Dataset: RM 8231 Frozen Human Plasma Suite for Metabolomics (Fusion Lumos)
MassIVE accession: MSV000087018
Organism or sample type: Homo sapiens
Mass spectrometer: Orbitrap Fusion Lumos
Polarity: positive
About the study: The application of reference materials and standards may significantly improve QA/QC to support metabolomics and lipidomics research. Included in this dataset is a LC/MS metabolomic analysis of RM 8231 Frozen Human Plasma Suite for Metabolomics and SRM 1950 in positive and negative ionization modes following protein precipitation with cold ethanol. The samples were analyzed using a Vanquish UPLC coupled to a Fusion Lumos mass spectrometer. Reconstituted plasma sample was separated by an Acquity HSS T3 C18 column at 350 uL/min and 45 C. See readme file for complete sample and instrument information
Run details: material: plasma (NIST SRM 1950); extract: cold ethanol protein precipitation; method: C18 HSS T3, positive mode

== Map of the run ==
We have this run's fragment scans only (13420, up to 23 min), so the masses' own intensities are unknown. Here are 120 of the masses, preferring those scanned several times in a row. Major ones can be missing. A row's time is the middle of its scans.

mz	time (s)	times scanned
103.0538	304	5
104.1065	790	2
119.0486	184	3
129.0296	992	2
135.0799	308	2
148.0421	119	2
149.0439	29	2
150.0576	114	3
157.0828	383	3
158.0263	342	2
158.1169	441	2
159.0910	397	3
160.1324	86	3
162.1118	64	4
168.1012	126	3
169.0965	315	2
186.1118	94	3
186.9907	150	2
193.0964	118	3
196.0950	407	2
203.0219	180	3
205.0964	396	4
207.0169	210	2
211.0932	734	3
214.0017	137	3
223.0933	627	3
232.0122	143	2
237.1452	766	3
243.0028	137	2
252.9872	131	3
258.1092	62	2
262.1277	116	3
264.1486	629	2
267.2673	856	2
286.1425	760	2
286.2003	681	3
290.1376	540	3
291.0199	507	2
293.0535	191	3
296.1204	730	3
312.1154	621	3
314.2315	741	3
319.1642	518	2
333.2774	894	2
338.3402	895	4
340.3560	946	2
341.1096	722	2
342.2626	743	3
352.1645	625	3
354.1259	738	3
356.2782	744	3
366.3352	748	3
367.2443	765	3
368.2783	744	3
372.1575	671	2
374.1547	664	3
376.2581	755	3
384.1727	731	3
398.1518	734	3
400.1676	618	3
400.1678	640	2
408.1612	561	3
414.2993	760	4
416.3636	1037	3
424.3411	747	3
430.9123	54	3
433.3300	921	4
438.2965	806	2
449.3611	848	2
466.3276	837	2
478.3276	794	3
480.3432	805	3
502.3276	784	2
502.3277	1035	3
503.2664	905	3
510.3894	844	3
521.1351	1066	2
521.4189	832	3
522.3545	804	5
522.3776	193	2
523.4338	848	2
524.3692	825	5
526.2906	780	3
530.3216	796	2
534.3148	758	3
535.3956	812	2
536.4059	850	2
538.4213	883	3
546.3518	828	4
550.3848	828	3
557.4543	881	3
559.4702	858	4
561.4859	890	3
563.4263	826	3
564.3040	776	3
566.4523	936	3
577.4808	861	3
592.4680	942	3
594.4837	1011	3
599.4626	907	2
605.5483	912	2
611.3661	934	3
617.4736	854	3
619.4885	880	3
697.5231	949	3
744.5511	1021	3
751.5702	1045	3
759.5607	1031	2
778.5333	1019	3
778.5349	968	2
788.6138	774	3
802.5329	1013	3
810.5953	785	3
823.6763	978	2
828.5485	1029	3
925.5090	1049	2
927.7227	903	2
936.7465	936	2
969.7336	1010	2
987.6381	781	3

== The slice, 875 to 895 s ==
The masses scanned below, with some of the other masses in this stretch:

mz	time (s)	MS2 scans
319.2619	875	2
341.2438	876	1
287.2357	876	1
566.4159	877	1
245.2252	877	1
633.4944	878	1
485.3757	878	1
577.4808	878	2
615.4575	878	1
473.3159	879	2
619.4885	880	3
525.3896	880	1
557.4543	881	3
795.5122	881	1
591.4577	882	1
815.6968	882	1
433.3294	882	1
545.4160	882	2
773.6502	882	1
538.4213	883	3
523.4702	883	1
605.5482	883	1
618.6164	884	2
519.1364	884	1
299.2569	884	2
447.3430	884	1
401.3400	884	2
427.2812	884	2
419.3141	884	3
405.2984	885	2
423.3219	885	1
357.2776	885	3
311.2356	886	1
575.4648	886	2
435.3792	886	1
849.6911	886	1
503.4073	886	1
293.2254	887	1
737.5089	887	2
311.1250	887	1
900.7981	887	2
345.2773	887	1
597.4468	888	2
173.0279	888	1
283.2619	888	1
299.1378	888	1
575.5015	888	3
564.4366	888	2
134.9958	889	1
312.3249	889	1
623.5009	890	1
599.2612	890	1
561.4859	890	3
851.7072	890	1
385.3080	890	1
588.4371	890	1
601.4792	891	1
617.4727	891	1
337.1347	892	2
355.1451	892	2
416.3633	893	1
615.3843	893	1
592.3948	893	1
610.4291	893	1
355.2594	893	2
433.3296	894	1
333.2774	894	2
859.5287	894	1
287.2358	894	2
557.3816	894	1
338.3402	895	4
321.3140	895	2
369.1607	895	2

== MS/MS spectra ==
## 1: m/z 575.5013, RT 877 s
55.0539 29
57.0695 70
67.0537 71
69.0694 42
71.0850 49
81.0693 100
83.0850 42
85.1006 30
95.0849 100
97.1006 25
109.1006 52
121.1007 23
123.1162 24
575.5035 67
Level 4: C37H67O4+.
Fragment ions:
- 575.5035: C37H67O4+ precursor
- 123.1162: C9H15+
- 121.1007: C9H13+
- 109.1006: C8H13+
- 97.1006: C7H13+
- 95.0849: C7H11+
- 85.1006: C6H13+
- 83.0850: C6H11+
- 81.0693: C6H9+
- 71.0850: C5H11+
- 69.0694: C5H9+
- 67.0537: C5H7+
- 57.0695: C4H9+
- 55.0539: C4H7+

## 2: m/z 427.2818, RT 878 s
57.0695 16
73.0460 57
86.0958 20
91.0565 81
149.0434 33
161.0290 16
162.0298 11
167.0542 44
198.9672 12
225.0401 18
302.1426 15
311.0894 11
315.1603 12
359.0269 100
Likely siloxane background ion. Confidence 0.95.

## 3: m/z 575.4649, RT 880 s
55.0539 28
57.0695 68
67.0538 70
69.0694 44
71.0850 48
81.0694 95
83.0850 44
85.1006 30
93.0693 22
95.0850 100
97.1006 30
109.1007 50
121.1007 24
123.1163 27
Best ion formula, uncertain: C36H63O5+. Confidence 0.86. Likely class: Glycerolipids.
Fragment ions:
- 123.1163: C9H15+
- 121.1007: C9H13+
- 109.1007: C8H13+
- 97.1006: C7H13+
- 95.0850: C7H11+
- 93.0693: C7H9+
- 85.1006: C6H13+
- 83.0850: C6H11+
- 81.0694: C6H9+
- 71.0850: C5H11+
- 69.0694: C5H9+
- 67.0538: C5H7+
- 57.0695: C4H9+
- 55.0539: C4H7+

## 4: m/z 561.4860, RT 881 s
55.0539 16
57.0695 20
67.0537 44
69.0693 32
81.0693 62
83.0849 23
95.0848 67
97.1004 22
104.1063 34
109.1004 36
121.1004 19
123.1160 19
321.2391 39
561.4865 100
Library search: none. No formula scored well. Small ions: 123.1160 C9H15+, 121.1004 C9H13+, 109.1004 C8H13+, 104.1063 C5H14NO+, 97.1004 C7H13+, 95.0848 C7H11+, 83.0849 C6H11+, 81.0693 C6H9+, 69.0693 C5H9+, 67.0537 C5H7+, 57.0695 C4H9+, 55.0539 C4H7+. Commonly read as 104.1063 (choline), though other structures fit.

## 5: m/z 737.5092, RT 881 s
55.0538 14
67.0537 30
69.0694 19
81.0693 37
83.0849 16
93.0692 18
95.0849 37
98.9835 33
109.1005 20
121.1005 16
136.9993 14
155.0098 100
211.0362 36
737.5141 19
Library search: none. No formula scored well. Small ions: 121.1005 C9H13+, 109.1005 C8H13+, 95.0849 C7H11+, 93.0692 C7H9+, 83.0849 C6H11+, 81.0693 C6H9+, 69.0694 C5H9+, 67.0537 C5H7+, 55.0538 C4H7+.

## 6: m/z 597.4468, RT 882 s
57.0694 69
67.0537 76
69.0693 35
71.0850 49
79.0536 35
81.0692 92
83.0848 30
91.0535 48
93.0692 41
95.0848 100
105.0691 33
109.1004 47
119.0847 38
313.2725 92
C36H62NaO5+; most likely C36H62O5 as [M+Na]+. No structure assigned. This scan alone may not settle the call. Confidence 0.72.
Fragment ions:
- 313.2725: C19H37O3+
- 119.0847: C9H11+
- 109.1004: C8H13+
- 105.0691: C8H9+
- 95.0848: C7H11+
- 93.0692: C7H9+
- 91.0535: C7H7+
- 83.0848: C6H11+
- 81.0692: C6H9+
- 79.0536: C6H7+
- 71.0850: C5H11+
- 69.0693: C5H9+
- 67.0537: C5H7+
- 57.0694: C4H9+

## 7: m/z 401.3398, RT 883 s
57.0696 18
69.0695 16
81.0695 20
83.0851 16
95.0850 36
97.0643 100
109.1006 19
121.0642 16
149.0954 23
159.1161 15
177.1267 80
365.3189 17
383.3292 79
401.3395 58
Tentatively 7-alpha-hydroxy-4-cholesten-3-one, CC(C)CCCC(C)C1CCC2C3C(O)CC4=CC(=O)CCC4(C)C3CCC12C (C27H44O2, [M+H]+). Confidence 0.53. Likely class: Steroids and steroid derivatives.
Chance of each structure for C27H44O2 [M+H]+:
- 7-alpha-hydroxy-4-cholesten-3-one, CC(C)CCCC(C)C1CCC2C3C(O)CC4=CC(=O)CCC4(C)C3CCC12C: 53%
- CC(C)CCCC(C)C1CC(O)C2C3CC=C4CC(=O)CCC4(C)C3CCC12C: 8%
- CC(C)CCCC(C)C1CCC2C3CC(O)C4=CC(=O)CCC4(C)C3CCC12C: 6%
- CC(C)CCCC(C)C1CCC2C3CCC4=CC(=O)CCC4(C)C3C(O)CC12C: 5%
- CC(C)CCCC(C)C1CCC2C3CCC4=CC(=O)CC(O)C4(C)C3CCC12C: 4%
- other: 24%
Fragment ions:
- 401.3395: C27H45O2+ precursor
- 383.3292: C27H43O+ (loss of H2O)
- 365.3189: C27H41+ (loss of 2 H2O)
- 177.1267: C12H17O+
- 159.1161: C12H15+
- 149.0954: C10H13O+
- 121.0642: C8H9O+
- 109.1006: C8H13+
- 97.0643: C6H9O+
- 95.0850: C7H11+
- 83.0851: C6H11+
- 81.0695: C6H9+
- 69.0695: C5H9+
- 57.0696: C4H9+

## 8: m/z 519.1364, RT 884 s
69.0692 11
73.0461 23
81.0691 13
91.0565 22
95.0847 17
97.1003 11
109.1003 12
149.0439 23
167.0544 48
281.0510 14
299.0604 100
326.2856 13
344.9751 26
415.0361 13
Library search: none. No formula scored well. Small ions: 109.1003 C8H13+, 97.1003 C7H13+, 95.0847 C7H11+, 81.0691 C6H9+, 69.0692 C5H9+.

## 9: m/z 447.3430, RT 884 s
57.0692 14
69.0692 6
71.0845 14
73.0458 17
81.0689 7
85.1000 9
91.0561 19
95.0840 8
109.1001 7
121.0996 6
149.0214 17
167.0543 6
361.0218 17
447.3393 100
The ion is C26H48NaO4+.

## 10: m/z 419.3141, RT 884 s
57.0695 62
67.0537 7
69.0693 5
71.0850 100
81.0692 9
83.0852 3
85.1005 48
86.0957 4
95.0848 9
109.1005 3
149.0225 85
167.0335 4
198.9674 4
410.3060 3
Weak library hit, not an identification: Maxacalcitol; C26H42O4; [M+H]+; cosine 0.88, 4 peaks. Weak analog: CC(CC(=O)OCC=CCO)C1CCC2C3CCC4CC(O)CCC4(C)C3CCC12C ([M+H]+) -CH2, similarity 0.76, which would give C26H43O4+. Ranked ion formulas (unconfirmed): C26H43O4+ 0.89. If C26H43O4+: assigned product ions: 149.0225 C8H5O3+, 95.0848 C7H11+, 85.1005 C6H13+, 81.0692 C6H9+, 71.0850 C5H11+, 69.0693 C5H9+, 67.0537 C5H7+, 57.0695 C4H9+.

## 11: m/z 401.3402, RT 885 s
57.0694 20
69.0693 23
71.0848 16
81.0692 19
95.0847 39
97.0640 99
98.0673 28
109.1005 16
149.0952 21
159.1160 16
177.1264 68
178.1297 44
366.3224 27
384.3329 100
The ion is C27H45O2+. Confidence 1.00. Likely class: Steroids and steroid derivatives.
Fragment ions:
- 177.1264: C12H17O+
- 159.1160: C12H15+
- 149.0952: C10H13O+
- 109.1005: C8H13+
- 97.0640: C6H9O+
- 95.0847: C7H11+
- 81.0692: C6H9+
- 71.0848: C5H11+
- 69.0693: C5H9+
- 57.0694: C4H9+

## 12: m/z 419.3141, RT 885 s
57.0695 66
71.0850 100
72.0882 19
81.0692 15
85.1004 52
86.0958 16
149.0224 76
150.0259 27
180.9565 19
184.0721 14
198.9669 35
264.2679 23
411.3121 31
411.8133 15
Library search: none. No formula scored well. Small ions: 86.0958 C5H12N+, 85.1004 C6H13+, 81.0692 C6H9+, 71.0850 C5H11+, 57.0695 C4H9+.

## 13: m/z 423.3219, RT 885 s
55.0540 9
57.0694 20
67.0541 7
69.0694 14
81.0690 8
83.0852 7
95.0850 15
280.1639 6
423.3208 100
Appears at about the same time as scan 7, and the two masses fit one molecule, C27H44O2, as [M+H]+ there and [M+Na]+ here. [M+Na]+ of C27H44O2; a weak lead is 7-alpha-hydroxy-4-cholesten-3-one, CC(C)CCCC(C)C1CCC2C3C(O)CC4=CC(=O)CCC4(C)C3CCC12C or something close to it. Another ion of the same compound would help confirm this. Confidence 0.50.
Fragment ions:
- 423.3208: C27H44NaO2+ precursor
- 95.0850: C7H11+
- 83.0852: C6H11+
- 81.0690: C6H9+
- 69.0694: C5H9+
- 67.0541: C5H7+
- 57.0694: C4H9+
- 55.0540: C4H7+

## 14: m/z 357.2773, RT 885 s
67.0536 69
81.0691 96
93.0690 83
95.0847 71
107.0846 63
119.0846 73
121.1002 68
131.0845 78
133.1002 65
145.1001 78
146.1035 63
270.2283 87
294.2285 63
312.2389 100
Best ion formula, uncertain: C24H37O2+. Confidence 0.78.
Fragment ions:
- 145.1001: C11H13+
- 133.1002: C10H13+
- 131.0845: C10H11+
- 121.1002: C9H13+
- 119.0846: C9H11+
- 107.0846: C8H11+
- 95.0847: C7H11+
- 93.0690: C7H9+
- 81.0691: C6H9+
- 67.0536: C5H7+

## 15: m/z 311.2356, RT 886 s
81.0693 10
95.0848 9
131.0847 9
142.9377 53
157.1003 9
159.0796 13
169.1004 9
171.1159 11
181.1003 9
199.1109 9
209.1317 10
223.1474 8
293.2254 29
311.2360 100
Best ion formula, uncertain: C22H31O+. Confidence 0.80.
Chance of each structure for C22H30O [M+H]+:
- CC(C)=CCC1(C)OC(c2ccc(C)cc2)C2CC1CC=C2C: 14%
- CC(C)C1(C)CCC2C3CCC4=CC(=O)CCC4=C3C=CC21C: 10%
- C=C1CCC2CC1C(c1ccc(C)cc1)OC2(C)CC=C(C)C: 4%
- other: 72%
Fragment ions:
- 311.2360: C22H31O+ precursor
- 293.2254: C22H29+ (loss of H2O)
- 223.1474: C17H19+ (loss of C5H12O)
- 209.1317: C16H17+
- 199.1109: C14H15O+
- 181.1003: C14H13+
- 171.1159: C13H15+
- 169.1004: C13H13+
- 159.0796: C11H11O+
- 157.1003: C12H13+
- 131.0847: C10H11+
- 95.0848: C7H11+
- 81.0693: C6H9+

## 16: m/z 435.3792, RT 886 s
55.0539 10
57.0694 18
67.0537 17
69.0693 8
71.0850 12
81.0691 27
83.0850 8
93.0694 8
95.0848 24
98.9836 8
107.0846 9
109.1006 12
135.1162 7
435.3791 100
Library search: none. No formula scored well. Small ions: 135.1162 C10H15+, 109.1006 C8H13+, 107.0846 C8H11+, 95.0848 C7H11+, 93.0694 C7H9+, 83.0850 C6H11+, 81.0691 C6H9+, 71.0850 C5H11+, 69.0693 C5H9+, 67.0537 C5H7+, 57.0694 C4H9+, 55.0539 C4H7+.

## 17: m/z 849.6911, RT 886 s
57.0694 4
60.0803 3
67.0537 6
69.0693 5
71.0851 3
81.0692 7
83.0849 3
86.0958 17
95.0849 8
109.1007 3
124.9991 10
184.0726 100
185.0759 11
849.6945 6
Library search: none. No formula scored well. Small ions: 95.0849 C7H11+, 86.0958 C5H12N+, 81.0692 C6H9+, 67.0537 C5H7+.

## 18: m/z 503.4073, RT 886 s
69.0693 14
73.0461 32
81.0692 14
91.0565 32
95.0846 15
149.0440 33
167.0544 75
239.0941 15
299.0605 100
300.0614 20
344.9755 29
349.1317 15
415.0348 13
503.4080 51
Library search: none. No formula scored well. Small ions: 95.0846 C7H11+, 81.0692 C6H9+, 69.0693 C5H9+.

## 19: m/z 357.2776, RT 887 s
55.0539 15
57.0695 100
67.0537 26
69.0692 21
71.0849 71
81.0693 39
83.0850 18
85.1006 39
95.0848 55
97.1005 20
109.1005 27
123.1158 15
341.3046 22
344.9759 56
Best ion formula, uncertain: C24H37O2+. Confidence 0.74.
Fragment ions:
- 123.1158: C9H15+
- 109.1005: C8H13+
- 97.1005: C7H13+
- 95.0848: C7H11+
- 85.1006: C6H13+
- 83.0850: C6H11+
- 81.0693: C6H9+
- 71.0849: C5H11+
- 69.0692: C5H9+
- 67.0537: C5H7+
- 57.0695: C4H9+
- 55.0539: C4H7+

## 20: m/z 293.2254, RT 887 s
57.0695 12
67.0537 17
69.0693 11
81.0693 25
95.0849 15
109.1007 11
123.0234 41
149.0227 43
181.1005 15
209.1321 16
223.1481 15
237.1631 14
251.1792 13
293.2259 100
Best ion formula, uncertain: C22H29+. Another ion of the same compound would help confirm this. Confidence 0.86.
Fragment ions:
- 293.2259: C22H29+ precursor
- 237.1631: C18H21+ (loss of C4H8)
- 181.1005: C14H13+
- 109.1007: C8H13+
- 95.0849: C7H11+
- 81.0693: C6H9+
- 69.0693: C5H9+
- 67.0537: C5H7+
- 57.0695: C4H9+

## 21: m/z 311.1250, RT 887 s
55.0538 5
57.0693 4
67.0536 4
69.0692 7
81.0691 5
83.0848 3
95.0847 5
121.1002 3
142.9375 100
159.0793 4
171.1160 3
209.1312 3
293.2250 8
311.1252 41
Best ion formula, uncertain: C17H20NaO4+. Possibly formed in the source. Much of the strong signal is not assigned to this ion.

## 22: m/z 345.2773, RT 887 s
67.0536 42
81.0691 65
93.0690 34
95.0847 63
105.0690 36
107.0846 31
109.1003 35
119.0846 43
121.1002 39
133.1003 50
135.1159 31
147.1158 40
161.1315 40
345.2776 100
A weak lead: FA 22:4;O methyl ester, C23H38O3, [M+H-H2O]+. Confidence 0.58.
Fragment ions:
- 345.2776: C23H37O2+ precursor
- 161.1315: C12H17+
- 147.1158: C11H15+
- 135.1159: C10H15+
- 133.1003: C10H13+
- 121.1002: C9H13+
- 119.0846: C9H11+
- 109.1003: C8H13+
- 107.0846: C8H11+
- 105.0690: C8H9+
- 95.0847: C7H11+
- 93.0690: C7H9+
- 81.0691: C6H9+
- 67.0536: C5H7+

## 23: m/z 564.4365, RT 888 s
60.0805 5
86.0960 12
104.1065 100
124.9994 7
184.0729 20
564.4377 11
C30H63NO6P+; most likely C30H62NO6P as [M+H]+. No structure assigned. Confidence 0.94. Likely class: Glycerophospholipids.
Fragment ions:
- 564.4377: C30H63NO6P+ precursor
- 184.0729: C5H15NO4P+
- 124.9994: C2H6O4P+
- 104.1065: C5H14NO+
- 86.0960: C5H12N+
- 60.0805: C3H10N+

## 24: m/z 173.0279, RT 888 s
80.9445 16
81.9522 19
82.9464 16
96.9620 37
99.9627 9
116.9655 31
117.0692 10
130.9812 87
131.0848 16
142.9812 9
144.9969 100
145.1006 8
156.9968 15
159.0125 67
Likely inorganic or metal-containing ion. This scan alone may not settle the call. Confidence 0.78.

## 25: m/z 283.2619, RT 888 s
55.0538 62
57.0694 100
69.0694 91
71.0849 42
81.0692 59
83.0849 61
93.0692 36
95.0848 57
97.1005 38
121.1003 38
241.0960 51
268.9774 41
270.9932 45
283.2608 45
The ion is C18H35O2+. Confidence 1.00. Likely class: Fatty Acyls.
Fragment ions:
- 283.2608: C18H35O2+ precursor
- 121.1003: C9H13+
- 97.1005: C7H13+
- 95.0848: C7H11+
- 93.0692: C7H9+
- 83.0849: C6H11+
- 81.0692: C6H9+
- 71.0849: C5H11+
- 69.0694: C5H9+
- 57.0694: C4H9+
- 55.0538: C4H7+

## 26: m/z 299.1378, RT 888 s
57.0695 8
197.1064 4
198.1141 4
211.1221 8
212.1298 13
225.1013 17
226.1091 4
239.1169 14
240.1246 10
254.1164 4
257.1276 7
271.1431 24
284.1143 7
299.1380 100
C17H19N2O3+; most likely C17H18N2O3 as [M+H]+. No structure assigned. Confidence 0.78.
Fragment ions:
- 299.1380: C17H19N2O3+ precursor
- 284.1143: C16H16N2O3+•
- 271.1431: C16H19N2O2+ (loss of CO)
- 257.1276: C15H17N2O2+ (loss of C2H2O)
- 254.1164: C16H16NO2+ (loss of CH3NO)
- 240.1246: C15H16N2O+•
- 239.1169: C15H15N2O+ (loss of C2H4O2)
- 226.1091: C14H14N2O+•
- 225.1013: C14H13N2O+ (loss of C3H6O2)
- 212.1298: C14H16N2+•
- 211.1221: C14H15N2+ (loss of C3H4O3)
- 198.1141: C13H14N2+•
- 197.1064: C13H13N2+
- 57.0695: C4H9+

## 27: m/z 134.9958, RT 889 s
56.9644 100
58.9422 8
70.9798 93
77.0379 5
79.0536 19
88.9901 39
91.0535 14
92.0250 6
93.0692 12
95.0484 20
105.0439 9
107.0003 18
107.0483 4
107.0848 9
Likely calcium adduct ion: CaC2H7O4+. Confidence 0.93.

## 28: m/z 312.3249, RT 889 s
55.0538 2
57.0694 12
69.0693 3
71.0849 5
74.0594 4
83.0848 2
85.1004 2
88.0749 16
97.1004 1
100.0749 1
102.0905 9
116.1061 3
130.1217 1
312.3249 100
[M+H]+ of C20H41NO; a weak lead is Icosanamide, CCCCCCCCCCCCCCCCCCCC(N)=O or something close to it. Confidence 0.53. Likely class: Fatty Acyls.
Chance of each structure for C20H41NO [M+H]+:
- Icosanamide, CCCCCCCCCCCCCCCCCCCC(N)=O: 35%
- other: 65%
Fragment ions:
- 312.3249: C20H42NO+ precursor
- 130.1217: C7H16NO+
- 116.1061: C6H14NO+
- 102.0905: C5H12NO+
- 100.0749: C5H10NO+
- 97.1004: C7H13+
- 88.0749: C4H10NO+
- 85.1004: C6H13+
- 83.0848: C6H11+
- 74.0594: C3H8NO+
- 71.0849: C5H11+
- 69.0693: C5H9+
- 57.0694: C4H9+
- 55.0538: C4H7+

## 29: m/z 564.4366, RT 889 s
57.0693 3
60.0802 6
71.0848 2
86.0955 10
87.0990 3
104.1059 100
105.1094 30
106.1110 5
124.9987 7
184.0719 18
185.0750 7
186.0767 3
C30H63NO6P+; most likely C30H62NO6P as [M+H]+. No structure assigned. Confidence 0.91. Likely class: Glycerophospholipids.
Fragment ions:
- 184.0719: C5H15NO4P+
- 124.9987: C2H6O4P+
- 104.1059: C5H14NO+
- 86.0955: C5H12N+
- 60.0802: C3H10N+

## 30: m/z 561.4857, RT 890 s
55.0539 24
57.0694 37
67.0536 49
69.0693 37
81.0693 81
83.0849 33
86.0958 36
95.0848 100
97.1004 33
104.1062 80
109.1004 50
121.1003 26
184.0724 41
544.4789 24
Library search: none. No formula scored well. Small ions: 121.1003 C9H13+, 109.1004 C8H13+, 104.1062 C5H14NO+, 97.1004 C7H13+, 95.0848 C7H11+, 86.0958 C5H12N+, 83.0849 C6H11+, 81.0693 C6H9+, 69.0693 C5H9+, 67.0536 C5H7+, 57.0694 C4H9+, 55.0539 C4H7+. Commonly read as 104.1062 (choline), though other structures fit.

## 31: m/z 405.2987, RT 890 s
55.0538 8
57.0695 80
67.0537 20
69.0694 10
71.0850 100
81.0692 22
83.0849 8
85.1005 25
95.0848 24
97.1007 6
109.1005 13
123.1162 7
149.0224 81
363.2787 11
The ion is C25H41O4+. Confidence 0.98. Likely class: Benzene and substituted derivatives.
Fragment ions:
- 149.0224: C8H5O3+
- 123.1162: C9H15+
- 109.1005: C8H13+
- 97.1007: C7H13+
- 95.0848: C7H11+
- 85.1005: C6H13+
- 83.0849: C6H11+
- 81.0692: C6H9+
- 71.0850: C5H11+
- 69.0694: C5H9+
- 67.0537: C5H7+
- 57.0695: C4H9+
- 55.0538: C4H7+

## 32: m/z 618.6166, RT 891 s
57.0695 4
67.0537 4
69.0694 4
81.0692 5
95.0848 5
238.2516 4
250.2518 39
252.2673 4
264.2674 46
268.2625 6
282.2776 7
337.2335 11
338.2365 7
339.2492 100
Fragments are those of a ceramide. Mass fits Cer 41:1;O2, C41H81NO3, as [M+H-H2O]+. Only the total of carbons and double bonds is known.
Fragment ions:
- 282.2776: C18H36NO+
- 268.2625: C17H34NO+
- 264.2674: C18H34N+
- 252.2673: C17H34N+
- 250.2518: C17H32N+
- 95.0848: C7H11+
- 81.0692: C6H9+

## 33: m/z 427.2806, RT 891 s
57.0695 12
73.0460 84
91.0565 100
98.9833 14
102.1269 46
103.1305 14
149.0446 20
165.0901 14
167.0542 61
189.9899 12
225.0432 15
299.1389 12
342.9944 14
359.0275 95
The ion is C25H40NaO4+. Another ion of the same compound would help confirm this. Much of the strong signal is not assigned to this ion.

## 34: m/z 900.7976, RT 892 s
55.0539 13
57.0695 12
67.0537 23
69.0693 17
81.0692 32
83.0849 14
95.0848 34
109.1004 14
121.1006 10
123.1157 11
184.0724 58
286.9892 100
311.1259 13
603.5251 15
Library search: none. No formula scored well. Small ions: 123.1157 C9H15+, 121.1006 C9H13+, 109.1004 C8H13+, 95.0848 C7H11+, 83.0849 C6H11+, 81.0692 C6H9+, 69.0693 C5H9+, 67.0537 C5H7+, 57.0695 C4H9+, 55.0539 C4H7+.

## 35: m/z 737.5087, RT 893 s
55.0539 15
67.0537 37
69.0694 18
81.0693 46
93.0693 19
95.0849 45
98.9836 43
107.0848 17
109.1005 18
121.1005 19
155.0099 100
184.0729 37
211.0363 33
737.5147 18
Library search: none. No formula scored well. Small ions: 121.1005 C9H13+, 109.1005 C8H13+, 107.0848 C8H11+, 95.0849 C7H11+, 93.0693 C7H9+, 81.0693 C6H9+, 69.0694 C5H9+, 67.0537 C5H7+, 55.0539 C4H7+.

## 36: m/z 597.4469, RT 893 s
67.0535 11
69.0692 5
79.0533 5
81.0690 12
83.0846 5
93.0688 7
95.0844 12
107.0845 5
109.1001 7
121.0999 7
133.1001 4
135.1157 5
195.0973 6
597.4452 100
C36H62NaO5+; most likely C36H62O5 as [M+Na]+. No structure assigned. Confidence 0.75.
Chance of each structure for C36H62O5 [M+Na]+:
- CCCCCC=CCC=CCCCCCCCC(=O)OOOC(=O)CCCCCCCC=CCC=CCCCCC: 7%
- CCC=CCC=CCC(O)CCCCCCCCC(=O)OC(CC=CCC=CCC)CCCCCCCCC(=O)O: 3%
- other: 90%
Fragment ions:
- 597.4452: C36H62NaO5+ precursor
- 195.0973: C9H16NaO3+
- 135.1157: C10H15+
- 133.1001: C10H13+
- 121.0999: C9H13+
- 109.1001: C8H13+
- 107.0845: C8H11+
- 95.0844: C7H11+
- 93.0688: C7H9+
- 83.0846: C6H11+
- 81.0690: C6H9+
- 79.0533: C6H7+
- 69.0692: C5H9+
- 67.0535: C5H7+

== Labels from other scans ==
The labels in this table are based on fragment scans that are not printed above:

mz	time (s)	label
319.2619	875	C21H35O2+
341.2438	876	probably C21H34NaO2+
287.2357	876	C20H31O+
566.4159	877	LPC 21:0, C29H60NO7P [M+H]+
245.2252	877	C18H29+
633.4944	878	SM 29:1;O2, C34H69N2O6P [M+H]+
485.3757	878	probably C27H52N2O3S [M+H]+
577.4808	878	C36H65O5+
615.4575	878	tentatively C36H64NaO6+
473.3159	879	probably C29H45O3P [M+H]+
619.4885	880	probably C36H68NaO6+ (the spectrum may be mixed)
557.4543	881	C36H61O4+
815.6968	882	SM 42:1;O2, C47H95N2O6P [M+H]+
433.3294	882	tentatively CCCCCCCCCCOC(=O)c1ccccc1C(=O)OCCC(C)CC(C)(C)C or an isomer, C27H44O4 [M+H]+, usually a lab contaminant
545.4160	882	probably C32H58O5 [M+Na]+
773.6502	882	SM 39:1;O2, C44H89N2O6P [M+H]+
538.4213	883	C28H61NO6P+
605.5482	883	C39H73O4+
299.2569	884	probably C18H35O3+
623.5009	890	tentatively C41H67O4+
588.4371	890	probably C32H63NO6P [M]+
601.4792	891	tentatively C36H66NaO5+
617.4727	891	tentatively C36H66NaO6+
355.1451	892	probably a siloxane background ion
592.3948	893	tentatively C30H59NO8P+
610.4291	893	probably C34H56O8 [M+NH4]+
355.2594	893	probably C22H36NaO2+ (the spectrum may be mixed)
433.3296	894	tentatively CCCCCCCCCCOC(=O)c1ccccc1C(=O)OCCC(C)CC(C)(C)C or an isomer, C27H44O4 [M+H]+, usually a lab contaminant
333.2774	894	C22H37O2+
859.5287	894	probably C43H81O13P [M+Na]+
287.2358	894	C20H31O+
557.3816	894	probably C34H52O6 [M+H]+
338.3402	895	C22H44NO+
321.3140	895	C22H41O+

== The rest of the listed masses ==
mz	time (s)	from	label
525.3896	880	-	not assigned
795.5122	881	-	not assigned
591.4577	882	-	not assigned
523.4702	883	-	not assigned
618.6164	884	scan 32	Cer 41:1;O2, C41H81NO3 [M+H-H2O]+
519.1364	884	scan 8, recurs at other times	not assigned (perhaps background, or a peak's tail)
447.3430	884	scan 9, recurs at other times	probably C26H48NaO4+ (perhaps background, or a peak's tail)
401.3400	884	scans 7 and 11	tentatively 7-alpha-hydroxy-4-cholesten-3-one, C27H44O2 [M+H]+
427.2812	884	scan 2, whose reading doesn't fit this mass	not assigned
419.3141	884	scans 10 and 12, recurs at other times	not assigned (perhaps background, or a peak's tail)
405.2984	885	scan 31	C25H41O4+
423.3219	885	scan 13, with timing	probably [M+Na]+ of the molecule that gives 401.3400 (tentatively 7-alpha-hydroxy-4-cholesten-3-one)
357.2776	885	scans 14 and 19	tentatively C24H37O2+
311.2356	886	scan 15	tentatively C22H31O+
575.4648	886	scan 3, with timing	probably [M+H]+ of the molecule that gives 597.4468 (C36H62O5)
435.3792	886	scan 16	not assigned
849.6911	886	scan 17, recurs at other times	not assigned (perhaps background, or a peak's tail)
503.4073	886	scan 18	not assigned
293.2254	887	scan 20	tentatively C22H29+
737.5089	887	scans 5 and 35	not assigned
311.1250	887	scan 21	tentatively C17H20NaO4+ (the spectrum may be mixed)
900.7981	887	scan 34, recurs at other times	not assigned (perhaps background, or a peak's tail)
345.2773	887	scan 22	tentatively FA 22:4;O methyl ester, C23H38O3 [M+H-H2O]+
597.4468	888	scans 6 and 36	probably C36H62O5 [M+Na]+
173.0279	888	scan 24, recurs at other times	probably an inorganic or metal-containing ion (perhaps background, or a peak's tail)
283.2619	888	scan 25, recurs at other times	C18H35O2+ (perhaps background, or a peak's tail)
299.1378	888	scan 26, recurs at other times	probably C17H18N2O3 [M+H]+ (perhaps background, or a peak's tail)
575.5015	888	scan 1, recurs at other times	C37H67O4+ (perhaps background, or a peak's tail)
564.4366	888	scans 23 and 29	probably C30H62NO6P [M+H]+
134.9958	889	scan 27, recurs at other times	probably a calcium adduct ion (perhaps background, or a peak's tail)
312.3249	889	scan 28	tentatively Icosanamide or an isomer, C20H41NO [M+H]+
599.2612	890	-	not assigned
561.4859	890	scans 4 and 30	not assigned
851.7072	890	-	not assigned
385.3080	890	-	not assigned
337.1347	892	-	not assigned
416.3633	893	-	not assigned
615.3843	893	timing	probably [M+Na]+ of the molecule that gives 610.4291 (C34H56O8)
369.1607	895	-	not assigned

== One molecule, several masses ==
- At 884 s, 2 masses probably come from one molecule, tentatively 7-alpha-hydroxy-4-cholesten-3-one (C27H44O2): 401.3400 [M+H]+ and 423.3219 [M+Na]+.
- At 888 s, 2 masses probably come from one molecule, C36H62O5: 597.4468 [M+Na]+ and 575.4648 [M+H]+.
- At 893 s, 2 masses probably come from one molecule, C34H56O8: 610.4291 [M+NH4]+ and 615.3843 [M+Na]+.